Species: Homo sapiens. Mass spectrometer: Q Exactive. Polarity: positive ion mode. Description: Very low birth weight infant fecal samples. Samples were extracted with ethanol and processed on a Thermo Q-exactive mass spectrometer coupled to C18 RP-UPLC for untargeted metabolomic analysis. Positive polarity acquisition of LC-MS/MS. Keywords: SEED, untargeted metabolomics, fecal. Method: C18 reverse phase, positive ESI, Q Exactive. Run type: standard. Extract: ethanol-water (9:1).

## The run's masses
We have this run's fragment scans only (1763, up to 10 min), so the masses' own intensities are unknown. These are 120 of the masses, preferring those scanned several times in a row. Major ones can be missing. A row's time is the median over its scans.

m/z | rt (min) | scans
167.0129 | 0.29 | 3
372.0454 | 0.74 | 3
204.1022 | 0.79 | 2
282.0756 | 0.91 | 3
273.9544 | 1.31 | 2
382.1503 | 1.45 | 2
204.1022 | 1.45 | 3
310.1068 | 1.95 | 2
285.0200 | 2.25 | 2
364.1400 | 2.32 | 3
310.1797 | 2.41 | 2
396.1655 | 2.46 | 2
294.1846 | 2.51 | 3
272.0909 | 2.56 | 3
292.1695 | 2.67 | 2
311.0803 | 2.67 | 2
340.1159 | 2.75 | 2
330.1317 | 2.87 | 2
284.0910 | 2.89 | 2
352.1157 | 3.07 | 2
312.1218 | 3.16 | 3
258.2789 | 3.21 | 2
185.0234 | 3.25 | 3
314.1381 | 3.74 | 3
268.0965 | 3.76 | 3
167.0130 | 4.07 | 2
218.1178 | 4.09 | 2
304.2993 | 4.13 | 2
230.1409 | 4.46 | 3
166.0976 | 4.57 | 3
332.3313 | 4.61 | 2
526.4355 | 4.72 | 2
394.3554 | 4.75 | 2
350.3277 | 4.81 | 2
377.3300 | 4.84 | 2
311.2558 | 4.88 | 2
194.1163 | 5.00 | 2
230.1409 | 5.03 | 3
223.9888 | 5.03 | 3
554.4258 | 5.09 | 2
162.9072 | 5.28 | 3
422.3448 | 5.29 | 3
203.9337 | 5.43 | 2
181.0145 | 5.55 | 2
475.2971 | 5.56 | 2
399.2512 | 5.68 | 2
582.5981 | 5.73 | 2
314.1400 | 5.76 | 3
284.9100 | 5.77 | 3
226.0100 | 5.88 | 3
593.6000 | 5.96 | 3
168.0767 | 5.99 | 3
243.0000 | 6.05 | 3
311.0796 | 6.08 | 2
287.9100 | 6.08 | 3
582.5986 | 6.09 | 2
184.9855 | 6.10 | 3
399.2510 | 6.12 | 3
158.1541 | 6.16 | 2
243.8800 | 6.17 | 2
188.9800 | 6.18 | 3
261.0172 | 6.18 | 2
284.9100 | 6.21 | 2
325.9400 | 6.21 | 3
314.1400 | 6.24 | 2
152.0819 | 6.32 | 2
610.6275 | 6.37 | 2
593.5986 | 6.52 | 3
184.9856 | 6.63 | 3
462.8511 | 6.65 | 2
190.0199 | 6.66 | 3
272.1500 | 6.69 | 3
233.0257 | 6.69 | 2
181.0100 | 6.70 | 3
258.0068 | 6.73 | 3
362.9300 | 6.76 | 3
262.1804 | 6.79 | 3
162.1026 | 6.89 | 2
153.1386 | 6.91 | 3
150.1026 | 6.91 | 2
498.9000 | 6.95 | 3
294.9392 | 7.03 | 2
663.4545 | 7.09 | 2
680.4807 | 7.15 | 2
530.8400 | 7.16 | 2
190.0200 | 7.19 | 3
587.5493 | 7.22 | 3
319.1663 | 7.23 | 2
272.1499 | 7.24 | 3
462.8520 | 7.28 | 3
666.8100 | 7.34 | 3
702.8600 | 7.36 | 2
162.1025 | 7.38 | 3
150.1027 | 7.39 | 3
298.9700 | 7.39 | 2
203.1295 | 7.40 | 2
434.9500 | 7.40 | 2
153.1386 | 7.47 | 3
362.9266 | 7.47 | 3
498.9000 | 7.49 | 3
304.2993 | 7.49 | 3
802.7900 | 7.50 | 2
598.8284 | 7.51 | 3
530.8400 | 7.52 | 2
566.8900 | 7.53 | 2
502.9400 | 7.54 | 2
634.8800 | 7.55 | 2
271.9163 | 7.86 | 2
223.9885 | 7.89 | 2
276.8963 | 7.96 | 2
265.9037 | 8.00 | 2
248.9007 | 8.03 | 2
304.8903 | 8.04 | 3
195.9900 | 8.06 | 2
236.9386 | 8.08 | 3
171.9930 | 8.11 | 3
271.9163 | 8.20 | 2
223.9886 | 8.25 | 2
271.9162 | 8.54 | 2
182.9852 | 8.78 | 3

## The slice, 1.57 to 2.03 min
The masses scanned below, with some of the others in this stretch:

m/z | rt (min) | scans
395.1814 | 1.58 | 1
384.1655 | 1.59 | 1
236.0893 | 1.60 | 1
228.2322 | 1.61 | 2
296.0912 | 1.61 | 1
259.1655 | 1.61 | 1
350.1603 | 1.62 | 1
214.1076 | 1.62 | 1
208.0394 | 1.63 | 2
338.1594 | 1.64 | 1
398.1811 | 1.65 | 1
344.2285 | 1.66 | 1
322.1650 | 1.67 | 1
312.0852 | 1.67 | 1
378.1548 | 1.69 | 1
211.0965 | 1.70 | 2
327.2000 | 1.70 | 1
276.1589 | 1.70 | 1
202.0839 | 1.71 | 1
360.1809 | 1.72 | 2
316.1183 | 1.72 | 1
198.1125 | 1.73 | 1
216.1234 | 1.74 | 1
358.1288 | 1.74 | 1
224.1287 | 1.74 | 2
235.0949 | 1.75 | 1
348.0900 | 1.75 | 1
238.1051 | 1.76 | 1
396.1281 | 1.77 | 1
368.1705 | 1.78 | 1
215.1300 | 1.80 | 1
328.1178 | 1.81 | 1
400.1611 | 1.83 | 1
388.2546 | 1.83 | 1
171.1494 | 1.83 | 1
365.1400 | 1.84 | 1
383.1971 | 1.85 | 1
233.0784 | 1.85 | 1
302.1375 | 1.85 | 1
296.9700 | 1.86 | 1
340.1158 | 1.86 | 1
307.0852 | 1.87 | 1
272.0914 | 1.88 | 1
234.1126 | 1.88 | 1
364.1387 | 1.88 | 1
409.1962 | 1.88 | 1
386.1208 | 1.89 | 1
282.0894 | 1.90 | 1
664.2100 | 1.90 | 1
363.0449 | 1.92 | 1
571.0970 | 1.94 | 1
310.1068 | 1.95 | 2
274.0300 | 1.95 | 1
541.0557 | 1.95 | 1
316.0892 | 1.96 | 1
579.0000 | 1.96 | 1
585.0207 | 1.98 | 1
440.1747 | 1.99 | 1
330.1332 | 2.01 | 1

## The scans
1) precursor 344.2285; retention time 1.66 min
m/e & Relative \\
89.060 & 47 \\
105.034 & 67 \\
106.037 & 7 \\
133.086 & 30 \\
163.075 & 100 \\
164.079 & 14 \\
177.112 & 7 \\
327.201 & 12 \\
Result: [M+NH4]+ of C14H30O8, probably heptaethylene glycol, OCCOCCOCCOCCOCCOCCOCCO. Likely class: Organooxygen compounds.
Peaks: 327.201: C14H31O8+ | 177.112: C8H17O4+ (*CCOCCOCCOCCO) | 163.075: C10H11O2+ | 133.086: C6H13O3+ (*CCOCCOCCO) | 105.034: C7H5O+ | 89.060: C4H9O2+ (*CCOCCO)
Structure candidates for C14H30O8 [M+NH4]+, most likely first: heptaethylene glycol, OCCOCCOCCOCCOCCOCCOCCO: 89% | something else: 11%

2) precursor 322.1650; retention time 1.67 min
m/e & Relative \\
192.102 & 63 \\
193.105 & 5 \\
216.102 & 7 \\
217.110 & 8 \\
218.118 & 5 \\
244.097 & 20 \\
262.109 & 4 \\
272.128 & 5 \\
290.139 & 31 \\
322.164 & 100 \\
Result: Tentative composition C17H24NO5+.
Peaks: 322.164: C17H24NO5+ precursor | 290.139: C16H20NO4+ | 272.128: C16H18NO3+ | 262.109: C14H16NO4+ | 244.097: C14H14NO3+ | 218.118: C13H16NO2+ | 216.102: C13H14NO2+ | 192.102: C11H14NO2+

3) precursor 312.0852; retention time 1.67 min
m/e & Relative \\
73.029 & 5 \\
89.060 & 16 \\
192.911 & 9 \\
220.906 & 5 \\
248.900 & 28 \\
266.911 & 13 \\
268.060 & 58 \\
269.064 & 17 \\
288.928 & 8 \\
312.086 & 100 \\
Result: By mass alone: 89.060 C4H9O2+, 73.029 C3H5O2+. Formula: undetermined. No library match.

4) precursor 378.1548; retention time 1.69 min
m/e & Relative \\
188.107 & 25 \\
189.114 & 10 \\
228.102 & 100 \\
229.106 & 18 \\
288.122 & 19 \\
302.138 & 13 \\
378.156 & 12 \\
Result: Tentative composition C19H24NO7+. Another ion of the same compound would help confirm this.
Peaks: 378.156: C19H24NO7+ precursor | 302.138: C17H20NO4+ | 288.122: C16H18NO4+ | 228.102: C14H14NO2+ | 188.107: C12H14NO+

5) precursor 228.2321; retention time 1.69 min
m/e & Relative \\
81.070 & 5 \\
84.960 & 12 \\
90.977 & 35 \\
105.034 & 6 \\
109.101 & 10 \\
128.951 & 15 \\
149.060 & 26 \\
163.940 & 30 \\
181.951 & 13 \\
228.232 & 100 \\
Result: Tentative composition C14H30NO+. A better scan would help confirm this. Some main peaks are unassigned, so the spectrum may be mixed.

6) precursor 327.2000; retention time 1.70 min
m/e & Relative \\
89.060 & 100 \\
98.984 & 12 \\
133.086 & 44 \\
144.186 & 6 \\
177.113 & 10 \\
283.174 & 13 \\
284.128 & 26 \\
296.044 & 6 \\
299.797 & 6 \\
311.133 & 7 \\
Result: Elutes with scan 1, and together they fit one molecule, C14H30O8, as [M+NH4]+ there and [M+H]+ here. [M+H]+ of C14H30O8; best candidate, uncertain: heptaethylene glycol, OCCOCCOCCOCCOCCOCCOCCO. Likely class: Organooxygen compounds.
Peaks: 283.174: C12H27O7+ | 177.113: C8H17O4+ | 133.086: C6H13O3+ | 89.060: C4H9O2+
Structure candidates for C14H30O8 [M+H]+, most likely first: heptaethylene glycol, OCCOCCOCCOCCOCCOCCOCCO: 56% | something else: 44%

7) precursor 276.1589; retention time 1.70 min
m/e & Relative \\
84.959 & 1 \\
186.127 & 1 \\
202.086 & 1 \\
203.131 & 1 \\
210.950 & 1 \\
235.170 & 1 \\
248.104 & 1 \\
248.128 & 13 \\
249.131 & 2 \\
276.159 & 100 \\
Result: Tentative composition C16H22NO3+.
Peaks: 276.159: C16H22NO3+ precursor | 248.128: C14H18NO3+ | 202.086: C12H12NO2+ | 186.127: C13H16N+

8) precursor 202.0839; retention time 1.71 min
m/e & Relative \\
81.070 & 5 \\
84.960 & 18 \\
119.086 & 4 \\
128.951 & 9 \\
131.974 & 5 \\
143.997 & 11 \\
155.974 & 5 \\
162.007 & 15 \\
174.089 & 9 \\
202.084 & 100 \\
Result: Composition C10H13NNaO2+; not identified further. Another ion of the same compound would help confirm this.

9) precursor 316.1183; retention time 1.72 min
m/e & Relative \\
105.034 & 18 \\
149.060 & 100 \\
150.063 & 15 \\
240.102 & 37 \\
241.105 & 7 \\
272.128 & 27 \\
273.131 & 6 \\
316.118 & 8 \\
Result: Ion C17H18NO5+, likely [M+H]+ of C17H17NO5; structure open.
Peaks: 316.118: C17H18NO5+ precursor | 272.128: C16H18NO3+ | 240.102: C15H14NO2+ | 149.060: C9H9O2+ | 105.034: C7H5O+

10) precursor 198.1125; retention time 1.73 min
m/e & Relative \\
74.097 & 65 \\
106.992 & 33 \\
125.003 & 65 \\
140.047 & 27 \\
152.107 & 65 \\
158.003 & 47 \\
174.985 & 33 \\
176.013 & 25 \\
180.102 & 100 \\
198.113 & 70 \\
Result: Ion C10H16NO3+, likely [M+H]+ of C10H15NO3; structure open.
Peaks: 198.113: C10H16NO3+ precursor | 180.102: C10H14NO2+ | 152.107: C9H14NO+ | 74.097: C4H12N+

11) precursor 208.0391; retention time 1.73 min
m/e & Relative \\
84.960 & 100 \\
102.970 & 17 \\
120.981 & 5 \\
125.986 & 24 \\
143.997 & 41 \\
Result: Likely calcium adduct ion: CaC7H10N3O2+.

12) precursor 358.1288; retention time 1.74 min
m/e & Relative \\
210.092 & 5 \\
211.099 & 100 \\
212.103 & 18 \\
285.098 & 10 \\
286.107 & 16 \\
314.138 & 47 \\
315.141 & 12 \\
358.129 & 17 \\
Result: Losses from the precursor: CO2 to 314.138. Ranked ion formulas (unconfirmed): C19H20NO6+, score 0.85. The first would be C19H19NO6 as [M+H]+. If C19H20NO6+: fragment formulas: 314.138 C18H20NO4+, 286.107 C16H16NO4+, 210.092 C14H12NO+. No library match.

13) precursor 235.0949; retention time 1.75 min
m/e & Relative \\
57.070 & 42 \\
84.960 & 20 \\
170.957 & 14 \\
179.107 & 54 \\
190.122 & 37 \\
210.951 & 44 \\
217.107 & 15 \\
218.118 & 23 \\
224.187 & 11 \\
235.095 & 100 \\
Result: Composition C13H15O4+; not identified further. A better scan would help confirm this.

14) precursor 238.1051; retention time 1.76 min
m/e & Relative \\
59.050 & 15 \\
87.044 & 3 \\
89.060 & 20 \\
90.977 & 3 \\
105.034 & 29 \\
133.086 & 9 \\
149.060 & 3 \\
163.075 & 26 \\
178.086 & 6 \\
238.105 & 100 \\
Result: Ion C10H17NNaO4+, likely [M+Na]+ of C10H17NO4; structure open. Another ion of the same compound would help confirm this.
Peaks: 238.105: C10H17NNaO4+ precursor | 178.086: C10H12NO2+ | 163.075: C10H11O2+ | 149.060: C9H9O2+ | 133.086: C6H13O3+ | 105.034: C7H5O+ | 89.060: C4H9O2+ | 87.044: C4H7O2+ | 59.050: C3H7O+

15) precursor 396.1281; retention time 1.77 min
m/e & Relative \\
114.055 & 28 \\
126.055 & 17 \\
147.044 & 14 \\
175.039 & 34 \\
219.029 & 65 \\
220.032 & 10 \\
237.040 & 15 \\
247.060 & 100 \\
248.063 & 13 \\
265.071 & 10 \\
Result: Tentative composition C18H22NO9+. Another ion of the same compound would help confirm this.
Peaks: 265.071: C13H13O6+ | 247.060: C13H11O5+ | 237.040: C11H9O6+ | 219.029: C11H7O5+ | 175.039: C10H7O3+ | 147.044: C9H7O2+ | 126.055: C6H8NO2+ | 114.055: C5H8NO2+

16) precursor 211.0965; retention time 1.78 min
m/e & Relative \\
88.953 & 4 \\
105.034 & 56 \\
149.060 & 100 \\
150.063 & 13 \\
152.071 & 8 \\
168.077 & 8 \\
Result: Tentatively 2-(2-Hydroxyethoxy)ethyl benzoate, O=C(OCCOCCO)c1ccccc1 or a related isomer (C11H14O4, [M+H]+). Likely class: Benzene and substituted derivatives.
Peaks: 149.060: C9H9O2+ | 105.034: C7H5O+
Structure candidates for C11H14O4 [M+H]+, most likely first: 2-(2-Hydroxyethoxy)ethyl benzoate, O=C(OCCOCCO)c1ccccc1: 44% | something else: 56%

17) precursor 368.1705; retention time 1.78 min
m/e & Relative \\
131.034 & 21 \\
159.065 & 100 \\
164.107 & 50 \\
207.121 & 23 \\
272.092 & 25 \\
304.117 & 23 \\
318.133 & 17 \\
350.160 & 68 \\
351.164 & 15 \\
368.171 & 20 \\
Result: Ion C18H26NO7+, likely [M+H]+ of C18H25NO7; structure open.
Peaks: 368.171: C18H26NO7+ precursor | 350.160: C18H24NO6+ | 318.133: C17H20NO5+ | 304.117: C16H18NO5+ | 272.092: C15H14NO4+ | 164.107: C10H14NO+ | 159.065: C7H11O4+ | 131.034: C5H7O4+

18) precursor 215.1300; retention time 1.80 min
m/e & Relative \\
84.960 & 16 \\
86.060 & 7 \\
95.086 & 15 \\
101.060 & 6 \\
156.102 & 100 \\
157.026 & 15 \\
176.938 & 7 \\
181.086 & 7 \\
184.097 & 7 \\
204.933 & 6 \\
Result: By mass alone: 95.086 C7H11+. Formula: undetermined. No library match.

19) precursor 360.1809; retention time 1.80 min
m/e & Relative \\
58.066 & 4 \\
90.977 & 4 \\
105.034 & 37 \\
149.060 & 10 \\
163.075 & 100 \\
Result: [M+NH4]+ of C20H22O5; best candidate, uncertain: Di(propylene glycol) dibenzoate, CC(COCC(C)OC(=O)c1ccccc1)OC(=O)c1ccccc1. Likely class: Benzene and substituted derivatives.
Peaks: 163.075: C10H11O2+ | 149.060: C9H9O2+ | 105.034: C7H5O+
Structure candidates for C20H22O5 [M+NH4]+, most likely first: Di(propylene glycol) dibenzoate, CC(COCC(C)OC(=O)c1ccccc1)OC(=O)c1ccccc1: 62% | 2-(2-benzoyloxypropoxy)propyl benzoate, CC(COC(=O)c1ccccc1)OCC(C)OC(=O)c1ccccc1: 14% | 2-(1-benzoyloxypropan-2-yloxy)propyl benzoate, CC(COC(=O)c1ccccc1)OC(C)COC(=O)c1ccccc1: 6% | 3-(3-benzoyloxypropoxy)propyl benzoate, O=C(OCCCOCCCOC(=O)c1ccccc1)c1ccccc1: 4% | something else: 14%

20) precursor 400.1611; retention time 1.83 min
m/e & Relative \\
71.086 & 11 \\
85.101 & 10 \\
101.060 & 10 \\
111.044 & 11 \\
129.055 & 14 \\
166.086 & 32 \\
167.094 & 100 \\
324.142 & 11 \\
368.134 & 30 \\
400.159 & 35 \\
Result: Tentative composition C18H26NO9+.
Peaks: 400.159: C18H26NO9+ precursor | 368.134: C17H22NO8+ | 166.086: C9H12NO2+ | 129.055: C6H9O3+ | 111.044: C6H7O2+ | 101.060: C5H9O2+ | 85.101: C6H13+ | 71.086: C5H11+

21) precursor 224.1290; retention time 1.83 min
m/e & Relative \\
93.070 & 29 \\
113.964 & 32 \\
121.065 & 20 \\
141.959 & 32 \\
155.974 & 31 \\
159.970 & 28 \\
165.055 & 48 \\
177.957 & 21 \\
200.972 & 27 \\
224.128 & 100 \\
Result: Tentative composition C12H18NO3+.

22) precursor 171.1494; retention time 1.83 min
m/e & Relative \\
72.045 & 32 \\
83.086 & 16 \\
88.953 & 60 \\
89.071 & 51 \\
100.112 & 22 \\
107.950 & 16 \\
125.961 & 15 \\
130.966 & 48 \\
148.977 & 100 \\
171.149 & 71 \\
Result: Ion C9H19N2O+, likely [M+H]+ of C9H18N2O; structure open. Some main peaks are unassigned, so the spectrum may be mixed.

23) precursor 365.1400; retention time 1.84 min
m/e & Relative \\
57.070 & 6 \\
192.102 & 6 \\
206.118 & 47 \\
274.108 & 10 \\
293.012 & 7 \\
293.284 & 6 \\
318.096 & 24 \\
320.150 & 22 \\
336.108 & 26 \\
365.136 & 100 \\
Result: Tentative composition C18H22NO7+. The selected precursor is its M+1 isotope peak.

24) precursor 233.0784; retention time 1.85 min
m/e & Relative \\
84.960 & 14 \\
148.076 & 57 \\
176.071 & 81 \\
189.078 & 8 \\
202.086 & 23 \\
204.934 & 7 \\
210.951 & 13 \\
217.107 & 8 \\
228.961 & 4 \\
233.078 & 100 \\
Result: Tentative composition C11H14NaO4+. A better scan would help confirm this.

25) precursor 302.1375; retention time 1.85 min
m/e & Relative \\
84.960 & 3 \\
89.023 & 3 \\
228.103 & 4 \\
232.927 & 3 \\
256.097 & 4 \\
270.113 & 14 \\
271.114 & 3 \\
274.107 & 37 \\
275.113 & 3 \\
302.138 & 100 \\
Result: Losses from the precursor: C2H4 to 274.107, CH4O to 270.113. By mass alone: 89.023 C3H5O3+. Ranked ion formulas (unconfirmed): C17H20NO4+, score 0.47. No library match.

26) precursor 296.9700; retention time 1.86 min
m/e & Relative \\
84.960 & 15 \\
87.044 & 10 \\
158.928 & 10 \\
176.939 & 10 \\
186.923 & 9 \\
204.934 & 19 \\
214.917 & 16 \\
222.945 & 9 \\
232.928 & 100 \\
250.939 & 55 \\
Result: Likely inorganic or metal-containing ion.

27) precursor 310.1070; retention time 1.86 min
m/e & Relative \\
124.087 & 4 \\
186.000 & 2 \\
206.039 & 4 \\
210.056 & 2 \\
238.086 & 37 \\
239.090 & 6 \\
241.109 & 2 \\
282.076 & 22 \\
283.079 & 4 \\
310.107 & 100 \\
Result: Tentative composition C18H16NO4+.
Peaks: 310.107: C18H16NO4+ precursor | 282.076: C16H12NO4+ | 238.086: C15H12NO2+ | 210.056: C13H8NO2+

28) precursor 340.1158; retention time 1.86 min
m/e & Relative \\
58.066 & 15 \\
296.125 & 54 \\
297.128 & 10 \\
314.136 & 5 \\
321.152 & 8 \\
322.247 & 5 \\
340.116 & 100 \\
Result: Losses from the precursor: CO2 to 296.125. By mass alone: 58.066 C3H8N+. Ranked ion formulas (unconfirmed): C12H23NO8P+, score 0.14; C17H19NNaO5+, score 0.08. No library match.

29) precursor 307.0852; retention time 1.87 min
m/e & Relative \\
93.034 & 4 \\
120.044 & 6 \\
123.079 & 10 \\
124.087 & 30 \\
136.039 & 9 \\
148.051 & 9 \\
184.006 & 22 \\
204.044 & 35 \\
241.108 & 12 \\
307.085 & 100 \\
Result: [M+H]+ of C13H14N4O3S, probably Cc1cc(C)nc(NS(=O)(=O)c2ccc(NC=O)cc2)n1. Likely class: Benzene and substituted derivatives.
Peaks: 307.085: C13H15N4O3S+ precursor | 241.108: C13H13N4O+ | 204.044: C6H10N3O3S+ | 184.006: C7H6NO3S+ (*S(=O)(=O)c1ccc(NC=O)cc1) | 148.051: C7H6N3O+ | 136.039: C7H6NO2+ | 124.087: C6H10N3+ (*Nc1nc(C)cc(C)n1) | 120.044: C7H6NO+ (*c1ccc(NC=O)cc1) | 93.034: C6H5O+
Structure candidates for C13H14N4O3S [M+H]+, most likely first: Cc1cc(C)nc(NS(=O)(=O)c2ccc(NC=O)cc2)n1: 73% | something else: 27%

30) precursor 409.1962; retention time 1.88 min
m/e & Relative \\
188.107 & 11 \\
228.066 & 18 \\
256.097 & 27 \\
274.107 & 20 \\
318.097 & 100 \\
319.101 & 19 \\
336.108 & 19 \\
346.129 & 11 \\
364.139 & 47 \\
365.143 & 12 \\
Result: Composition C20H29N2O7+; not identified further. A better scan would help confirm this. Some main peaks are unassigned, so the spectrum may be mixed.

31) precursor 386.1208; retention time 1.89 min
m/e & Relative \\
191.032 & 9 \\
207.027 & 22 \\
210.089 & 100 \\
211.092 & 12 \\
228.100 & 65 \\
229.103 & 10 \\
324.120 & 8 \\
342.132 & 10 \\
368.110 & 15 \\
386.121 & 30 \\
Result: Ion C18H21NNaO7+, likely [M+Na]+ of C18H21NO7; structure open.
Peaks: 386.121: C18H21NNaO7+ precursor | 368.110: C18H19NNaO6+ | 342.132: C17H21NNaO5+ | 324.120: C17H19NNaO4+ | 228.100: C12H15NNaO2+ | 210.089: C12H13NNaO+ | 207.027: C8H8NaO5+ | 191.032: C8H8NaO4+

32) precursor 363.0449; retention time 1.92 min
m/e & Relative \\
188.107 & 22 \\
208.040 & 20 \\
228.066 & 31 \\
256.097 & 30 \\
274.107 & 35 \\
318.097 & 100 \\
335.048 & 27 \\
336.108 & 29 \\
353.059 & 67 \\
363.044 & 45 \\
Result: Likely metal adduct ion.

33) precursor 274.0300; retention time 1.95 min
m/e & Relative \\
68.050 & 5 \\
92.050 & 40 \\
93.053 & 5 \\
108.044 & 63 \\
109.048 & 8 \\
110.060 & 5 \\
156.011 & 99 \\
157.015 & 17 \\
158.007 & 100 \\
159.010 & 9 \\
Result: By mass alone: 92.050 C6H6N+. Ranked ion formulas (unconfirmed): C12H8N3O3S+, score 0.13. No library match.

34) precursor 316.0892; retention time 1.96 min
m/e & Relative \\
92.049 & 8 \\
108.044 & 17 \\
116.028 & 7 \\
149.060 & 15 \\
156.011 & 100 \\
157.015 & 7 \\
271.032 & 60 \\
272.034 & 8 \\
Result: Losses from the precursor: C2H7N to 271.032. By mass alone: 92.049 C6H6N+. Formula: undetermined. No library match.

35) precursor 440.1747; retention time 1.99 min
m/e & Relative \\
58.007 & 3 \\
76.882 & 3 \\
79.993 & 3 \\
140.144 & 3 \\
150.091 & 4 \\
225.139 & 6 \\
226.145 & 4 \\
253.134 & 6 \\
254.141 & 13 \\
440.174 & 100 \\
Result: Tentative composition C24H26NO7+. A better scan would help confirm this.

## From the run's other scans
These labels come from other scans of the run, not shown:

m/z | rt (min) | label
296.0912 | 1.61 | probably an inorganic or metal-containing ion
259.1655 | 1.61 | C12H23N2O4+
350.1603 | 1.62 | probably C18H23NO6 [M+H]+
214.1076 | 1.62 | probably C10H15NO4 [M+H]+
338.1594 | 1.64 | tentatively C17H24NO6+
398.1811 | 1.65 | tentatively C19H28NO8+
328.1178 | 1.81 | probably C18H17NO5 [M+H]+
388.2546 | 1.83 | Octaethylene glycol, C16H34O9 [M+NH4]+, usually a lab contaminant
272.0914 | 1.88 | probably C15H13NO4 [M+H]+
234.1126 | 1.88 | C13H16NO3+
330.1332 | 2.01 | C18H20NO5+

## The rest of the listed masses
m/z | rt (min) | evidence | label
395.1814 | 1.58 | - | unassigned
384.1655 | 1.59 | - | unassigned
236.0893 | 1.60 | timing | probably [M+Na]+ of the molecule that gives 214.1076 (C10H15NO4)
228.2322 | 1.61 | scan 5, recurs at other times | tentatively C14H30NO+ (the spectrum may be mixed) (perhaps background, or a peak's tail)
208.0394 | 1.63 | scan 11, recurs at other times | probably a calcium adduct ion (perhaps background, or a peak's tail)
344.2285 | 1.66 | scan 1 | likely heptaethylene glycol, C14H30O8 [M+NH4]+, usually a lab contaminant
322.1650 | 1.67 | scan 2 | tentatively C17H24NO5+
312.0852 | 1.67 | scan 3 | unassigned
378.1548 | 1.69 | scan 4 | tentatively C19H24NO7+
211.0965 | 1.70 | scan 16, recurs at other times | tentatively 2-(2-Hydroxyethoxy)ethyl benzoate or an isomer, C11H14O4 [M+H]+, usually a lab contaminant (perhaps background, or a peak's tail)
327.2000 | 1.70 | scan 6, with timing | probably [M+H]+ of the molecule that gives 344.2285 (likely heptaethylene glycol), usually a lab contaminant
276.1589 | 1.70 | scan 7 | tentatively C16H22NO3+
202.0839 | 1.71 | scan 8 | probably C10H13NNaO2+
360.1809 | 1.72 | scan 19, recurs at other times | tentatively Di(propylene glycol) dibenzoate, C20H22O5 [M+NH4]+, usually a lab contaminant (perhaps background, or a peak's tail)
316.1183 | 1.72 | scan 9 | probably C17H17NO5 [M+H]+
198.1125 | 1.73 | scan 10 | probably C10H15NO3 [M+H]+
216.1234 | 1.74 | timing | probably [M+H]+ of the molecule that gives 238.1051 (C10H17NO4)
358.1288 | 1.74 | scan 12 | unassigned
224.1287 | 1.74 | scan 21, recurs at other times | tentatively C12H18NO3+ (perhaps background, or a peak's tail)
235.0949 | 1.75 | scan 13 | probably C13H15O4+
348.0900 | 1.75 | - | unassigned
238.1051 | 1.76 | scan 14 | probably C10H17NO4 [M+Na]+
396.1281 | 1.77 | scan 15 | tentatively C18H22NO9+
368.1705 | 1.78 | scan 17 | probably C18H25NO7 [M+H]+
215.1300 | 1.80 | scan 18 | unassigned
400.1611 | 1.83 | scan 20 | tentatively C18H26NO9+
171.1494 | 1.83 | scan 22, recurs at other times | probably C9H18N2O [M+H]+ (the spectrum may be mixed) (perhaps background, or a peak's tail)
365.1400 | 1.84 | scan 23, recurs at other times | perhaps an isotope peak of C18H22NO7+ (perhaps background, or a peak's tail)
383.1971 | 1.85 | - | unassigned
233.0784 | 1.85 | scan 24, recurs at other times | tentatively C11H14NaO4+ (perhaps background, or a peak's tail)
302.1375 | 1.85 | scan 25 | unassigned
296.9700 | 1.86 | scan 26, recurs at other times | probably an inorganic or metal-containing ion (perhaps background, or a peak's tail)
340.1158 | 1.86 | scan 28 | unassigned
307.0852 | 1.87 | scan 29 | likely Cc1cc(C)nc(NS(=O)(=O)c2ccc(NC=O)cc2)n1, C13H14N4O3S [M+H]+
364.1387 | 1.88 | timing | probably [M+H]+ of the molecule that gives 386.1208 (C18H21NO7)
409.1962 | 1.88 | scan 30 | probably C20H29N2O7+ (the spectrum may be mixed)
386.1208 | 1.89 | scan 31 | probably C18H21NO7 [M+Na]+
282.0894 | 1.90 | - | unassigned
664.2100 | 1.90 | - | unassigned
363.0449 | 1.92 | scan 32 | probably a metal adduct ion
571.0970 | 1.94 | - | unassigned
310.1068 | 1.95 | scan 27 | tentatively C18H16NO4+
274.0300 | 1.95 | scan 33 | unassigned
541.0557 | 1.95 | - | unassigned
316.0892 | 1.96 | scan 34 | unassigned
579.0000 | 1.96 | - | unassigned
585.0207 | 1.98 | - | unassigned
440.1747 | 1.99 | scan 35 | tentatively C24H26NO7+

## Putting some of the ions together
- At 1.62 min, 2 masses probably come from one molecule, C10H15NO4: 214.1076 [M+H]+ and 236.0893 [M+Na]+.
- At 1.66 min, 2 masses probably come from one molecule, likely heptaethylene glycol (C14H30O8), usually a lab contaminant: 344.2285 [M+NH4]+ and 327.2000 [M+H]+.
- At 1.76 min, 2 masses probably come from one molecule, C10H17NO4: 238.1051 [M+Na]+ and 216.1234 [M+H]+.
- At 1.89 min, 2 masses probably come from one molecule, C18H21NO7: 386.1208 [M+Na]+ and 364.1387 [M+H]+.